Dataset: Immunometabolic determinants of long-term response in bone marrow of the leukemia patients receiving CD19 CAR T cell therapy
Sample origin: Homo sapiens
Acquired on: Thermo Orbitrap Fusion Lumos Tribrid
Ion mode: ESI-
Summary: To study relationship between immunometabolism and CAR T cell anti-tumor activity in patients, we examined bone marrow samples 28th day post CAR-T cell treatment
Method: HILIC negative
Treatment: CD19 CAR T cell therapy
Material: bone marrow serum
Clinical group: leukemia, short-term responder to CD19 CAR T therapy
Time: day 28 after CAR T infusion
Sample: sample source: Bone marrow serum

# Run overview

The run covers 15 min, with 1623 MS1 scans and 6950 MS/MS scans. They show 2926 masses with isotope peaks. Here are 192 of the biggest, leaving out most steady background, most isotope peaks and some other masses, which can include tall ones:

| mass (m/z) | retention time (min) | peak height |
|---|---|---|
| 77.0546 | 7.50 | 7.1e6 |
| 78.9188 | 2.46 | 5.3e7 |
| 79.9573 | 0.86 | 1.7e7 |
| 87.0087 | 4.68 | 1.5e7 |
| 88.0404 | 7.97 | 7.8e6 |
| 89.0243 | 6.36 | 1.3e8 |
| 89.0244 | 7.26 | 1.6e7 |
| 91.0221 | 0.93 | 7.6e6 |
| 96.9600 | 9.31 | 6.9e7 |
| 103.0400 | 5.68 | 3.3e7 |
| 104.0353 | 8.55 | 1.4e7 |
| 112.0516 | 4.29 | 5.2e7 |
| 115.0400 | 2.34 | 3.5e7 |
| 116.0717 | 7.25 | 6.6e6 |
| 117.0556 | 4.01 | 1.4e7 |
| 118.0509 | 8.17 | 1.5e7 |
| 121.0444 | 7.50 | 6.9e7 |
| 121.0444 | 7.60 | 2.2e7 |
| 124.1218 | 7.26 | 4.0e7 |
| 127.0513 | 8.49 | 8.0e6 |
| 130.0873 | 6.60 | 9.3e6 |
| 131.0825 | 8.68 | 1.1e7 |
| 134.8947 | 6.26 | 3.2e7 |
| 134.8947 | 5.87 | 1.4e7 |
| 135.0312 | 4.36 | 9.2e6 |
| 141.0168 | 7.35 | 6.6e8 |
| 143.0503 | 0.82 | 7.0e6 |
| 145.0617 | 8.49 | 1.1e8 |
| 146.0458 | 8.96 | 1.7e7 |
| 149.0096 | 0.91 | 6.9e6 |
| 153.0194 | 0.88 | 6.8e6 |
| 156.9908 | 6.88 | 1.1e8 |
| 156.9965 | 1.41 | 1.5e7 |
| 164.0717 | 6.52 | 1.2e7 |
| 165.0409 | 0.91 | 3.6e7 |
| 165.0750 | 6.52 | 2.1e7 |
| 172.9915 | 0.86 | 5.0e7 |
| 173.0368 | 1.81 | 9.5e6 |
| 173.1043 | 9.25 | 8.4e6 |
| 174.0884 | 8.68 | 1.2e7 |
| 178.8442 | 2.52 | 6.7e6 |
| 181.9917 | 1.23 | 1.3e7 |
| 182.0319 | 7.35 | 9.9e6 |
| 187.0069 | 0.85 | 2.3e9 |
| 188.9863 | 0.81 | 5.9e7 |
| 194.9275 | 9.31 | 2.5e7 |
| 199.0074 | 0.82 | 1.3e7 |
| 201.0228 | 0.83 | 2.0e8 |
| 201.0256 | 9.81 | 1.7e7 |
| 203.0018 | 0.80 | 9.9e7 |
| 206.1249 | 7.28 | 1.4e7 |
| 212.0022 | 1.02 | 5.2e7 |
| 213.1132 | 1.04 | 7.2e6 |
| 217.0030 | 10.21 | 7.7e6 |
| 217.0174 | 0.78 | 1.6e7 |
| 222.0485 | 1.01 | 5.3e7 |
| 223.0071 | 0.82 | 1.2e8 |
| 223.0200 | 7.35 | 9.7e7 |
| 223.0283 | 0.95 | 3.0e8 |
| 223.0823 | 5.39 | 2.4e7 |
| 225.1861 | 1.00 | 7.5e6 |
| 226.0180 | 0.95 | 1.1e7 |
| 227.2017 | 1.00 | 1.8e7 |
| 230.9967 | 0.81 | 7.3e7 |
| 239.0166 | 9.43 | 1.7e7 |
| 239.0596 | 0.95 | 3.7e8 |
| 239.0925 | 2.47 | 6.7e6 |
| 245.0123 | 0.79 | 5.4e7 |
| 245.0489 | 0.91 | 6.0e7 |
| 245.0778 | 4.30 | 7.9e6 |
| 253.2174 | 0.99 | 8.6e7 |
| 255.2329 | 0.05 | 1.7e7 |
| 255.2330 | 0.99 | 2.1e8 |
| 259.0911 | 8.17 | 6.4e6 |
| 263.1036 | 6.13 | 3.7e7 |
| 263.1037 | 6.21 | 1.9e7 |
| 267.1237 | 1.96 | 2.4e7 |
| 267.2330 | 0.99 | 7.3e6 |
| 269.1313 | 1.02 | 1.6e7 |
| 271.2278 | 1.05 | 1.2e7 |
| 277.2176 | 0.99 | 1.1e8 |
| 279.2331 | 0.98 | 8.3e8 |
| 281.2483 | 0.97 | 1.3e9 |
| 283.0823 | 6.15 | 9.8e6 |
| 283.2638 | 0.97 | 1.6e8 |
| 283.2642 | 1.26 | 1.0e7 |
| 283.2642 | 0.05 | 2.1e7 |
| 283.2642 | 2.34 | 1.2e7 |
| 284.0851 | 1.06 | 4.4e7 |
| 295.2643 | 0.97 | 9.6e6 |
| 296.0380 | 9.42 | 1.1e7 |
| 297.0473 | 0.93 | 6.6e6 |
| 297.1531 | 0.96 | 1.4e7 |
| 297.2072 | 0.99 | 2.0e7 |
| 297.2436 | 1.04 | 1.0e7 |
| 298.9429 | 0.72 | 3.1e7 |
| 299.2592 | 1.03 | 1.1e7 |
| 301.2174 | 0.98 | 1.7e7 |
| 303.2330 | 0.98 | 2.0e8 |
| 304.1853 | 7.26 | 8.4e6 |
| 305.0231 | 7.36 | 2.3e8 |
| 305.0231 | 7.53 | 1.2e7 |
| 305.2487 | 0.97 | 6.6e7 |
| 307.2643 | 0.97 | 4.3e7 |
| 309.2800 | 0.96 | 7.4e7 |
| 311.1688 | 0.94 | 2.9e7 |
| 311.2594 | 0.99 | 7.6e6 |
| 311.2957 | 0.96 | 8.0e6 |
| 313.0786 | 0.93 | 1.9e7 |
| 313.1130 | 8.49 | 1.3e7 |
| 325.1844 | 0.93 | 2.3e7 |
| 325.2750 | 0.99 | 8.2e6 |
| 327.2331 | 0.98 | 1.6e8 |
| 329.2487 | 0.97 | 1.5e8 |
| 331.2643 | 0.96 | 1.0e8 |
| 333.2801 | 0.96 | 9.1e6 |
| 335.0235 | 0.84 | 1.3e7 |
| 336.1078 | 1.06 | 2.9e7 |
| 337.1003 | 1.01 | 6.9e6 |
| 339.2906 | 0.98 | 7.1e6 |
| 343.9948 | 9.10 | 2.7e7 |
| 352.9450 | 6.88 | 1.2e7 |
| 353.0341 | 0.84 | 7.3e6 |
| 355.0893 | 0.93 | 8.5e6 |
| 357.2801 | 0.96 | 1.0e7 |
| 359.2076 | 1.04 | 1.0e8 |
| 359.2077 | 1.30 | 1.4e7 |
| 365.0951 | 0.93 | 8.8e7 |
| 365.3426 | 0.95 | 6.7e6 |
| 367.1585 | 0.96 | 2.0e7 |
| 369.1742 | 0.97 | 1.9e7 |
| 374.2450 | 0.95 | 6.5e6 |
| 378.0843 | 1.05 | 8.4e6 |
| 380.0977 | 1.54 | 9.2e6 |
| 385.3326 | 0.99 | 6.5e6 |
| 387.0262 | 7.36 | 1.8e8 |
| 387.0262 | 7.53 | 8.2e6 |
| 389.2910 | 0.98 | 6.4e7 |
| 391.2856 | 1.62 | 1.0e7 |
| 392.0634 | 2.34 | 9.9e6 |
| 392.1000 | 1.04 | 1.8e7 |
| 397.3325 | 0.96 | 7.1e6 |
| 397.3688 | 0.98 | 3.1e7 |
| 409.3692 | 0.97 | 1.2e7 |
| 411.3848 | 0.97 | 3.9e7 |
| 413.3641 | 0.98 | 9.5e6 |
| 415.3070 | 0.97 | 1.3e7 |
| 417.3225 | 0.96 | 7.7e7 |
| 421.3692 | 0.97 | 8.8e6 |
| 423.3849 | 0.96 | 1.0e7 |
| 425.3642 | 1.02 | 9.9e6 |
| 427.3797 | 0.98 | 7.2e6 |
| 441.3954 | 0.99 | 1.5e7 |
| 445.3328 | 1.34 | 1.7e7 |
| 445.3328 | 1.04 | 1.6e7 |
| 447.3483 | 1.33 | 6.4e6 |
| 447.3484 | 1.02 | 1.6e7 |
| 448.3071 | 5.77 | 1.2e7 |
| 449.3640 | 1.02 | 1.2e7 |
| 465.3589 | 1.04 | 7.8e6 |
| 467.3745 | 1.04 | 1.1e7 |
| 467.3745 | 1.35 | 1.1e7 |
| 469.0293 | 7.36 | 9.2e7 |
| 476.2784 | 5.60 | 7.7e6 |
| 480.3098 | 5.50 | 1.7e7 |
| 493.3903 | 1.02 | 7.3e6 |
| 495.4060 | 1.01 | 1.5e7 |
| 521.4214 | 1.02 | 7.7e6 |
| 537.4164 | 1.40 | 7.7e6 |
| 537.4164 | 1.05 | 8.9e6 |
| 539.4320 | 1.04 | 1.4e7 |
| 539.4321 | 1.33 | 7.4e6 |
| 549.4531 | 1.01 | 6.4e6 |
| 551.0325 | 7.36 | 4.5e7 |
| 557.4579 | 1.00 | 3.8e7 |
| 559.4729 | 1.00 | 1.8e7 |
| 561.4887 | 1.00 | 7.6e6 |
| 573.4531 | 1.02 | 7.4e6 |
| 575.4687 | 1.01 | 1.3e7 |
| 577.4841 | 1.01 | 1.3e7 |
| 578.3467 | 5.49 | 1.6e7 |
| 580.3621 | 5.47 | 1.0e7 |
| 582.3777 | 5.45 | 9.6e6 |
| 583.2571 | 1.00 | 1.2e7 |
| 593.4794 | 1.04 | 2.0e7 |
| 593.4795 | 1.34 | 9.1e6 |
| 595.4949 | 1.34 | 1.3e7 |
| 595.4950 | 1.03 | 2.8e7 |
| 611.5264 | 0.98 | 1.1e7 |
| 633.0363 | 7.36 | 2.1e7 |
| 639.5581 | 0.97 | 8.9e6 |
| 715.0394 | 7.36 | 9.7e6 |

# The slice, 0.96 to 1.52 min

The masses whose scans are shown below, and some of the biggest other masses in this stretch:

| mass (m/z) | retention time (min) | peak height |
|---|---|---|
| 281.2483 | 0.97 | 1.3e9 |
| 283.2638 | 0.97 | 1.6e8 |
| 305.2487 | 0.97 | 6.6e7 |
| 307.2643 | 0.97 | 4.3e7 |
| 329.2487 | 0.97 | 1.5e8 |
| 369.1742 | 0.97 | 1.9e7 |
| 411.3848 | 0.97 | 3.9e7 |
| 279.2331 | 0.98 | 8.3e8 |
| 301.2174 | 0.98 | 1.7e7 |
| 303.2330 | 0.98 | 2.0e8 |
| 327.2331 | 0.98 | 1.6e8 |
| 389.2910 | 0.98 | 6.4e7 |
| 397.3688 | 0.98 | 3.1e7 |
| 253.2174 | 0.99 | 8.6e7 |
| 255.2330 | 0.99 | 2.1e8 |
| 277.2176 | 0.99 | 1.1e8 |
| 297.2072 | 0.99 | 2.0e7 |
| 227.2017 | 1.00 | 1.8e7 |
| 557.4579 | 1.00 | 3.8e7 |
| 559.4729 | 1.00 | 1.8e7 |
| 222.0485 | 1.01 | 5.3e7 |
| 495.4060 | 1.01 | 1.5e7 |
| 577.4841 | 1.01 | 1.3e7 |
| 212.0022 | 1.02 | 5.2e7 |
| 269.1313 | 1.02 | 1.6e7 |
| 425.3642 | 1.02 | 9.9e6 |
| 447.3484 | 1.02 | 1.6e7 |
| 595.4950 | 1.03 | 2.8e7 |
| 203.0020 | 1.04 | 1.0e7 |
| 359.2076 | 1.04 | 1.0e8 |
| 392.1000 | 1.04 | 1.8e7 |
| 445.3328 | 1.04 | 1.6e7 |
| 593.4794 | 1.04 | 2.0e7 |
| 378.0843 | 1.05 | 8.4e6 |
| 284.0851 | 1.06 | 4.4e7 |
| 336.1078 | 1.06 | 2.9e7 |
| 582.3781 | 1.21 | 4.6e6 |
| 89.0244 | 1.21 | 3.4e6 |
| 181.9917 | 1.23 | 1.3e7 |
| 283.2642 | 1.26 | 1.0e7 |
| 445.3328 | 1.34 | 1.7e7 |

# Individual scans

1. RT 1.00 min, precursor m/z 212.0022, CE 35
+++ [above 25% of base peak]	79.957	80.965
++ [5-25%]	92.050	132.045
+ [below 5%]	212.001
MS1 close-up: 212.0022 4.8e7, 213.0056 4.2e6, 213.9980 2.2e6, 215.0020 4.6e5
Likely formula C8H7NO4S ([M-H]-, ion C8H6NO4S-).
Assigned peaks:
  80.965 HO3S- (loss of C8H5NO)
  92.050 C6H6N- (loss of C2O4S)
  132.045 C8H6NO- (loss of SO3)
  212.001 precursor

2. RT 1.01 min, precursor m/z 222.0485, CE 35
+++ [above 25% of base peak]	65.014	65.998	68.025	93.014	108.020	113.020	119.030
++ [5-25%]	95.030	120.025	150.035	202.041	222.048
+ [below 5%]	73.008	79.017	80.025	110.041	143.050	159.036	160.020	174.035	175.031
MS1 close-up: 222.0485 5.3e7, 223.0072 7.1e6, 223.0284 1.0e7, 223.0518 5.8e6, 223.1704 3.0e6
Ion formula C10H6F2N3O-; adduct and structure open.
Assigned peaks:
  65.014 C3HN2- (loss of C7H5F2NO)
  65.998 C3NO- (loss of C7H6F2N2)
  80.025 C3H2N3- (loss of C7H4F2O)
  95.030 C6H4F- (loss of C4H2FN3O)
  108.020 C4H2N3O- (loss of C6H4F2)
  113.020 C6H3F2- (loss of C4H3N3O)
  119.030 C8H4F- (loss of C2H2FN3O)
  120.025 C7H3FN- (loss of C3H3FN2O)
  150.035 C8H5FNO- (loss of C2HFN2)
  202.041 C10H5FN3O- (loss of HF)
  222.048 precursor

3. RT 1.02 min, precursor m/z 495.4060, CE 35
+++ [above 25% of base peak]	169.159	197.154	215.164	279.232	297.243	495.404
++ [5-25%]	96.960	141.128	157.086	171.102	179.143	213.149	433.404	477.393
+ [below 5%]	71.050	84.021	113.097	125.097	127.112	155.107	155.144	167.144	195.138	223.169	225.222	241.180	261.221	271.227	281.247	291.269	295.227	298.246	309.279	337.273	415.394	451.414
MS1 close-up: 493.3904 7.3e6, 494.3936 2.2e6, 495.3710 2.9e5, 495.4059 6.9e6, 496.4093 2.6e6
Ion formula C30H55O5-; adduct and structure open.
Assigned peaks:
  125.097 C8H13O-
  127.112 C8H15O-
  141.128 C9H17O-
  155.107 C9H15O2-
  155.144 C10H19O-
  157.086 C8H13O3-
  169.159 C11H21O-
  171.102 C9H15O3-
  179.143 C12H19O-
  195.138 C12H19O2-
  197.154 C12H21O2-
  213.149 C12H21O3-
  215.164 C12H23O3-
  261.221 C18H29O-
  271.227 C16H31O3-
  279.232 C18H31O2-
  281.247 C18H33O2-
  291.269 C20H35O-
  295.227 C18H31O3-
  297.243 C18H33O3- (loss of C12H22O2)
  433.404 C29H53O2- (loss of CH2O3)
  451.414 C29H55O3- (loss of CO2)
  477.393 C30H53O4- (loss of H2O)
  495.404 precursor

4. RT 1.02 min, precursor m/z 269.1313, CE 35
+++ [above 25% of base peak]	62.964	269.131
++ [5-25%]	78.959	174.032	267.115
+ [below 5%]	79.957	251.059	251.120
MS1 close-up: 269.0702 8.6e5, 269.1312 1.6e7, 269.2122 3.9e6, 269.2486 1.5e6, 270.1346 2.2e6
Likely formula C14H23O3P ([M-H]-, ion C14H22O3P-).
Assigned peaks:
  78.959 O3P- (loss of C14H22)
  269.131 precursor
Candidates for C14H23O3P [M-H]-, with the chance of each:
  0.06 (2,4-ditert-butylphenyl) dihydrogen phosphite, CC(C)(C)c1ccc(OP(O)O)c(C(C)(C)C)c1
  0.05 8-phenyloctyl dihydrogen phosphite, OP(O)OCCCCCCCCc1ccccc1
  0.89 something else

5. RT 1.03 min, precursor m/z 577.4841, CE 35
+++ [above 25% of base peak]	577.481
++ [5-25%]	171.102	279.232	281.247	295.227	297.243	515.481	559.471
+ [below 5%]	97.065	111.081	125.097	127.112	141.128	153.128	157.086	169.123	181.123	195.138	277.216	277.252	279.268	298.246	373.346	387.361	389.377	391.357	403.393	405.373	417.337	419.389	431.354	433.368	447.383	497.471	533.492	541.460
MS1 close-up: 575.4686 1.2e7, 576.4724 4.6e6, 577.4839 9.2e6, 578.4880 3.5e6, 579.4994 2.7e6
Ion formula C36H65O5-; adduct and structure open. Class: Fatty Acyls.
Assigned peaks:
  97.065 C6H9O-
  111.081 C7H11O-
  125.097 C8H13O-
  127.112 C8H15O-
  141.128 C9H17O-
  153.128 C10H17O-
  157.086 C8H13O3-
  169.123 C10H17O2-
  171.102 C9H15O3-
  181.123 C11H17O2-
  195.138 C12H19O2-
  277.216 C18H29O2-
  277.252 C19H33O-
  279.232 C18H31O2-
  279.268 C19H35O-
  281.247 C18H33O2-
  295.227 C18H31O3-
  297.243 C18H33O3-
  373.346 C26H45O-
  387.361 C27H47O- (loss of C9H18O4)
  389.377 C27H49O- (loss of C9H16O4)
  391.357 C26H47O2- (loss of C10H18O3)
  403.393 C28H51O- (loss of C8H14O4)
  405.373 C27H49O2- (loss of C9H16O3)
  433.368 C28H49O3- (loss of C8H16O2)
  447.383 C29H51O3- (loss of C7H14O2)
  497.471 C35H61O- (loss of CH4O4)
  515.481 C35H63O2- (loss of CH2O3)
  533.492 C35H65O3- (loss of CO2)
  541.460 C36H61O3- (loss of 2 H2O)
  559.471 C36H63O4- (loss of H2O)
  577.481 precursor

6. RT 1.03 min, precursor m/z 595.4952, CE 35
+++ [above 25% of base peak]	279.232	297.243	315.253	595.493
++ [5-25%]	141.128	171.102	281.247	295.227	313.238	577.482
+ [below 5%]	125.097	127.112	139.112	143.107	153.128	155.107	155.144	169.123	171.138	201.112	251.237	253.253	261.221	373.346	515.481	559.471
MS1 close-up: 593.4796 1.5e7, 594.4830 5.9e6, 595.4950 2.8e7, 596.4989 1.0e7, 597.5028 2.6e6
Ion formula C36H67O6-; adduct and structure open.
Assigned peaks:
  127.112 C8H15O-
  141.128 C9H17O-
  155.107 C9H15O2-
  171.102 C9H15O3-
  279.232 C18H31O2-
  281.247 C18H33O2-
  295.227 C18H31O3-
  297.243 C18H33O3-
  313.238 C18H33O4-
  315.253 C18H35O4-
  373.346 C26H45O-
  559.471 C36H63O4- (loss of 2 H2O)
  577.482 C36H65O5- (loss of H2O)
  595.493 precursor

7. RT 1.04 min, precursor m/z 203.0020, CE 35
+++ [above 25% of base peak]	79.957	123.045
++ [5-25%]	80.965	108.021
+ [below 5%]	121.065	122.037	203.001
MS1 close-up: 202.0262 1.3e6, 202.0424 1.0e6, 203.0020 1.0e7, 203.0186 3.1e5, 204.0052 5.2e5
Likely formula C7H8O5S ([M-H]-, ion C7H7O5S-).
Assigned peaks:
  80.965 HO3S- (loss of C7H6O2)
  108.021 C6H4O2-•
  123.045 C7H7O2- (loss of SO3)
  203.001 precursor
Candidates for C7H8O5S [M-H]-, with the chance of each:
  0.26 2-Methoxyphenol sulfate, COc1ccccc1OS(=O)(=O)O
  0.07 3-Methoxyphenol sulfate, COc1cccc(OS(=O)(=O)O)c1
  0.67 something else

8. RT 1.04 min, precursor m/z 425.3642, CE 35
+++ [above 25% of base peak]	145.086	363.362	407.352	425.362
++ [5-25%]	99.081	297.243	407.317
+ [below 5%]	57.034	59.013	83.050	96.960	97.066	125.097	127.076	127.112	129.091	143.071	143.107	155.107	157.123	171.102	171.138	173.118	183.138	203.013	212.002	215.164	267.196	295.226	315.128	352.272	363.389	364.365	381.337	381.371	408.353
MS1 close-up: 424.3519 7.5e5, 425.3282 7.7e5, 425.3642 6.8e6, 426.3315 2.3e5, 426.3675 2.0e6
Likely formula C26H50O4 ([M-H]-, ion C26H49O4-). Class: Fatty Acyls.
Assigned peaks:
  57.034 C3H5O-
  59.013 C2H3O2-
  99.081 C6H11O-
  127.076 C7H11O2-
  127.112 C8H15O-
  129.091 C7H13O2-
  143.071 C7H11O3-
  143.107 C8H15O2-
  145.086 C7H13O3-
  157.123 C9H17O2-
  171.102 C9H15O3-
  215.164 C12H23O3-
  267.196 C16H27O3- (loss of C10H22O)
  295.226 C18H31O3- (loss of C8H18O)
  297.243 C18H33O3- (loss of C8H16O)
  363.362 C25H47O- (loss of CH2O3)
  381.337 C24H45O3- (loss of C2H4O)
  407.352 C26H47O3- (loss of H2O)
  425.362 precursor
Candidates for C26H50O4 [M-H]-, with the chance of each:
  0.23 Hexacosanedioate, O=C(O)CCCCCCCCCCCCCCCCCCCCCCCCC(=O)O
  0.77 something else

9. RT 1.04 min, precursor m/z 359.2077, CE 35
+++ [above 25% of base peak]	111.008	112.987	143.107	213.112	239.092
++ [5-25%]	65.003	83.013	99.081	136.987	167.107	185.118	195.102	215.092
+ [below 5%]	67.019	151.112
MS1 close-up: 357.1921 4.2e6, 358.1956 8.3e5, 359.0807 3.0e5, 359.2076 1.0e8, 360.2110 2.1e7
Likely formula C18H32O7 ([M-H]-, ion C18H31O7-).
Assigned peaks:
  65.003 C4HO-
  83.013 C4H3O2-
  99.081 C6H11O-
  111.008 C5H3O3-
  112.987 C4HO4-
  143.107 C8H15O2-
  167.107 C10H15O2- (loss of C8H16O5)
  185.118 C10H17O3- (loss of C8H14O4)
  195.102 C11H15O3- (loss of C7H16O4)
  213.112 C11H17O4- (loss of C7H14O3)
  215.092 C10H15O5- (loss of C8H16O2)
Candidates for C18H32O7 [M-H]-, with the chance of each:
  0.57 CCCCCCOC(=O)CC(O)(CC(=O)OCCCCCC)C(=O)O
  0.06 5-hexoxy-3-hexoxycarbonyl-3-hydroxy-5-oxopentanoic acid, CCCCCCOC(=O)CC(O)(CC(=O)O)C(=O)OCCCCCC
  0.37 something else

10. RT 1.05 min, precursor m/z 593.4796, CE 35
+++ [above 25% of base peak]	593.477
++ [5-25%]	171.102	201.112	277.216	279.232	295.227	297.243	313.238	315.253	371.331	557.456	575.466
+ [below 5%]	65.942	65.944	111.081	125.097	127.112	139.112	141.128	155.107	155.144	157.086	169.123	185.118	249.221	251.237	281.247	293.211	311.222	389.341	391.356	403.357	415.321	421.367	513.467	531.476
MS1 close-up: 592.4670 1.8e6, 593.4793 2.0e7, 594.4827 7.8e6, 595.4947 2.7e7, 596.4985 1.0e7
Likely formula C36H66O6 ([M-H]-, ion C36H65O6-).
Assigned peaks:
  111.081 C7H11O-
  125.097 C8H13O-
  127.112 C8H15O-
  139.112 C9H15O-
  141.128 C9H17O-
  155.107 C9H15O2-
  155.144 C10H19O-
  157.086 C8H13O3-
  169.123 C10H17O2-
  171.102 C9H15O3-
  185.118 C10H17O3-
  201.112 C10H17O4-
  249.221 C17H29O-
  251.237 C17H31O-
  277.216 C18H29O2-
  279.232 C18H31O2-
  281.247 C18H33O2-
  293.211 C18H29O3-
  295.227 C18H31O3-
  297.243 C18H33O3-
  311.222 C18H31O4-
  313.238 C18H33O4-
  315.253 C18H35O4-
  371.331 C26H43O-
  389.341 C26H45O2-
  391.356 C26H47O2-
  403.357 C27H47O2- (loss of C9H18O4)
  421.367 C27H49O3- (loss of C9H16O3)
  531.476 C35H63O3- (loss of CH2O3)
  557.456 C36H61O4- (loss of 2 H2O)
  575.466 C36H63O5- (loss of H2O)
  593.477 precursor

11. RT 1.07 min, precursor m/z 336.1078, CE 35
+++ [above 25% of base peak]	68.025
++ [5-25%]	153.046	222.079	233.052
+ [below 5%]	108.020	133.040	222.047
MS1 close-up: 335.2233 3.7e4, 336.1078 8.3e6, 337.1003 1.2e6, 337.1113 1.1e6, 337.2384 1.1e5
Best formula C10H20N5O6P as [M-H]-; not identified further.

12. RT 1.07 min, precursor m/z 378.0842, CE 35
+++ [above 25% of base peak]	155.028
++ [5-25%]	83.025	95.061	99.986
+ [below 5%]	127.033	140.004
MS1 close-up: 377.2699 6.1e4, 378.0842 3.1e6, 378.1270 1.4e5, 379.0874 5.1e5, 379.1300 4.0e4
Candidate ion formulas, none certain: C16H14F2N5O2S-, score 0.60. Top candidate: [M-H]- of C16H15F2N5O2S. Under C16H14F2N5O2S-: assigned ions: 155.028 C6H7N2OS-, 99.986 C3H2NOS-, 95.061 C5H7N2-, 83.025 C3H3N2O-. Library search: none.

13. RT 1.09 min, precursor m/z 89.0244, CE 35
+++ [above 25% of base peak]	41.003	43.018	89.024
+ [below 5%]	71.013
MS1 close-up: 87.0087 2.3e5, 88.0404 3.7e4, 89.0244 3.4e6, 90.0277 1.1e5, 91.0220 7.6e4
Ion formula C3H5O3-; adduct and structure open.
Assigned peaks:
  41.003 C2HO- (loss of CH4O2)
  43.018 C2H3O- (loss of CH2O2)
  89.024 precursor

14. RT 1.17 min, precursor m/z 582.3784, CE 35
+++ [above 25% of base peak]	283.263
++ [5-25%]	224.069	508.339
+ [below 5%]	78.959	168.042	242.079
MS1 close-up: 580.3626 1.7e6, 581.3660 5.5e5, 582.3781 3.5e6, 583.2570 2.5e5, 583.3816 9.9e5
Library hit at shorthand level: LPC 18:0 | C26H54NO7P | [M+CH3COO]-.
Assigned peaks:
  78.959 O3P-
  168.042 C4H11NO4P-
  224.069 C7H15NO5P-
  242.079 C7H17NO6P-
  283.263 C18H35O2-

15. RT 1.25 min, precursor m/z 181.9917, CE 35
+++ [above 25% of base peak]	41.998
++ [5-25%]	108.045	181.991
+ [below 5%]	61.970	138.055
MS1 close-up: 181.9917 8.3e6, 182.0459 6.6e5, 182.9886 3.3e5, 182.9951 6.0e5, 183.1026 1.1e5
[M-H]- of C7H5NO3S; best candidate, uncertain: Saccharin, O=C1NS(=O)(=O)c2ccccc21.
Assigned peaks:
  41.998 CNO- (loss of C6H4O2S)
  181.991 precursor
Candidates for C7H5NO3S [M-H]-, with the chance of each:
  0.69 Saccharin, O=C1NS(=O)(=O)c2ccccc21
  0.07 O=C1NS(=O)Oc2ccccc21
  0.24 something else

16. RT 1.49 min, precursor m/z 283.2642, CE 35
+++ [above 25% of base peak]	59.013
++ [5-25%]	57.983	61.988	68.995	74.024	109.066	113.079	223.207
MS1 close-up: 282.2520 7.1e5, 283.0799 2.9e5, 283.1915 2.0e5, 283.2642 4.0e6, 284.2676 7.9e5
Ion formula C18H35O2-; adduct and structure open.
Assigned peaks:
  59.013 C2H3O2-
  109.066 C7H9O-
  223.207 C15H27O- (loss of C3H8O)

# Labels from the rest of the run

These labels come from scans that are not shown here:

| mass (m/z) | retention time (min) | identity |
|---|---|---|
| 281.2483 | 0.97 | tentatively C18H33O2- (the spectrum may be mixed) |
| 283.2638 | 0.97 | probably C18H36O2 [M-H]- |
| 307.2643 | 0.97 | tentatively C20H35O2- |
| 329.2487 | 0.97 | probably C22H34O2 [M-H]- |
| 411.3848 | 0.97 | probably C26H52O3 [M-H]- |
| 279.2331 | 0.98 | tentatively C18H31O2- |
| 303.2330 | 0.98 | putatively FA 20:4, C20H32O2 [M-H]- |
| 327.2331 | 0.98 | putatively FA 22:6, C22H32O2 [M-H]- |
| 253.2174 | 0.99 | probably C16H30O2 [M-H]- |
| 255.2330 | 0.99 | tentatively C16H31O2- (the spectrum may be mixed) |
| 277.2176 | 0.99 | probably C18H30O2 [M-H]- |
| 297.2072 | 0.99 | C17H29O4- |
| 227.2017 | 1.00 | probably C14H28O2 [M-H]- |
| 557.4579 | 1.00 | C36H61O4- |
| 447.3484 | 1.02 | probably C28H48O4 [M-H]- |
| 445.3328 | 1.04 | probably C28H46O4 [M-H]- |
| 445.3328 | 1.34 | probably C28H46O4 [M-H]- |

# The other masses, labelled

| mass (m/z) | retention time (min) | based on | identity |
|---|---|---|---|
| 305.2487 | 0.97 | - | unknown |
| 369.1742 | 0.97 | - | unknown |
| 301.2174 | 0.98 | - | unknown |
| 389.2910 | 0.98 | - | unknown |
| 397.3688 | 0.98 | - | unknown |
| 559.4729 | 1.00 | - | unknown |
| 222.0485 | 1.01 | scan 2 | C10H6F2N3O- |
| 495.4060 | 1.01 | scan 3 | C30H55O5- |
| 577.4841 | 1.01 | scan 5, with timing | C36H65O5-, probably an in-source fragment of the molecule that gives 595.4950 (C36H67O6-) |
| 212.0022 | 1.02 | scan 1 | probably C8H7NO4S [M-H]- |
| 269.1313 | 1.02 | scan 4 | probably C14H23O3P [M-H]- |
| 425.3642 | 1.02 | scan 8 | probably C26H50O4 [M-H]- |
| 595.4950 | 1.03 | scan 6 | C36H67O6- |
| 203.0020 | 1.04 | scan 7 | probably C7H8O5S [M-H]- |
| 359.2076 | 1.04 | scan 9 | probably C18H32O7 [M-H]- |
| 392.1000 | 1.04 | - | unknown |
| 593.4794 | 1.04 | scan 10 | probably C36H66O6 [M-H]- |
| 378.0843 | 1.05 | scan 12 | unknown |
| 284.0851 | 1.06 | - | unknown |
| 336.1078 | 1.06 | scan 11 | probably C10H20N5O6P [M-H]- |
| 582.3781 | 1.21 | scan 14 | putatively LPC 18:0, C26H54NO7P [M+CH3COO]- |
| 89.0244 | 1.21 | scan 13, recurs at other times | C3H5O3- (perhaps background, or a peak's tail) |
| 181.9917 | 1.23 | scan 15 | tentatively Saccharin, C7H5NO3S [M-H]- |
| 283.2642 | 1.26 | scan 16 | C18H35O2- |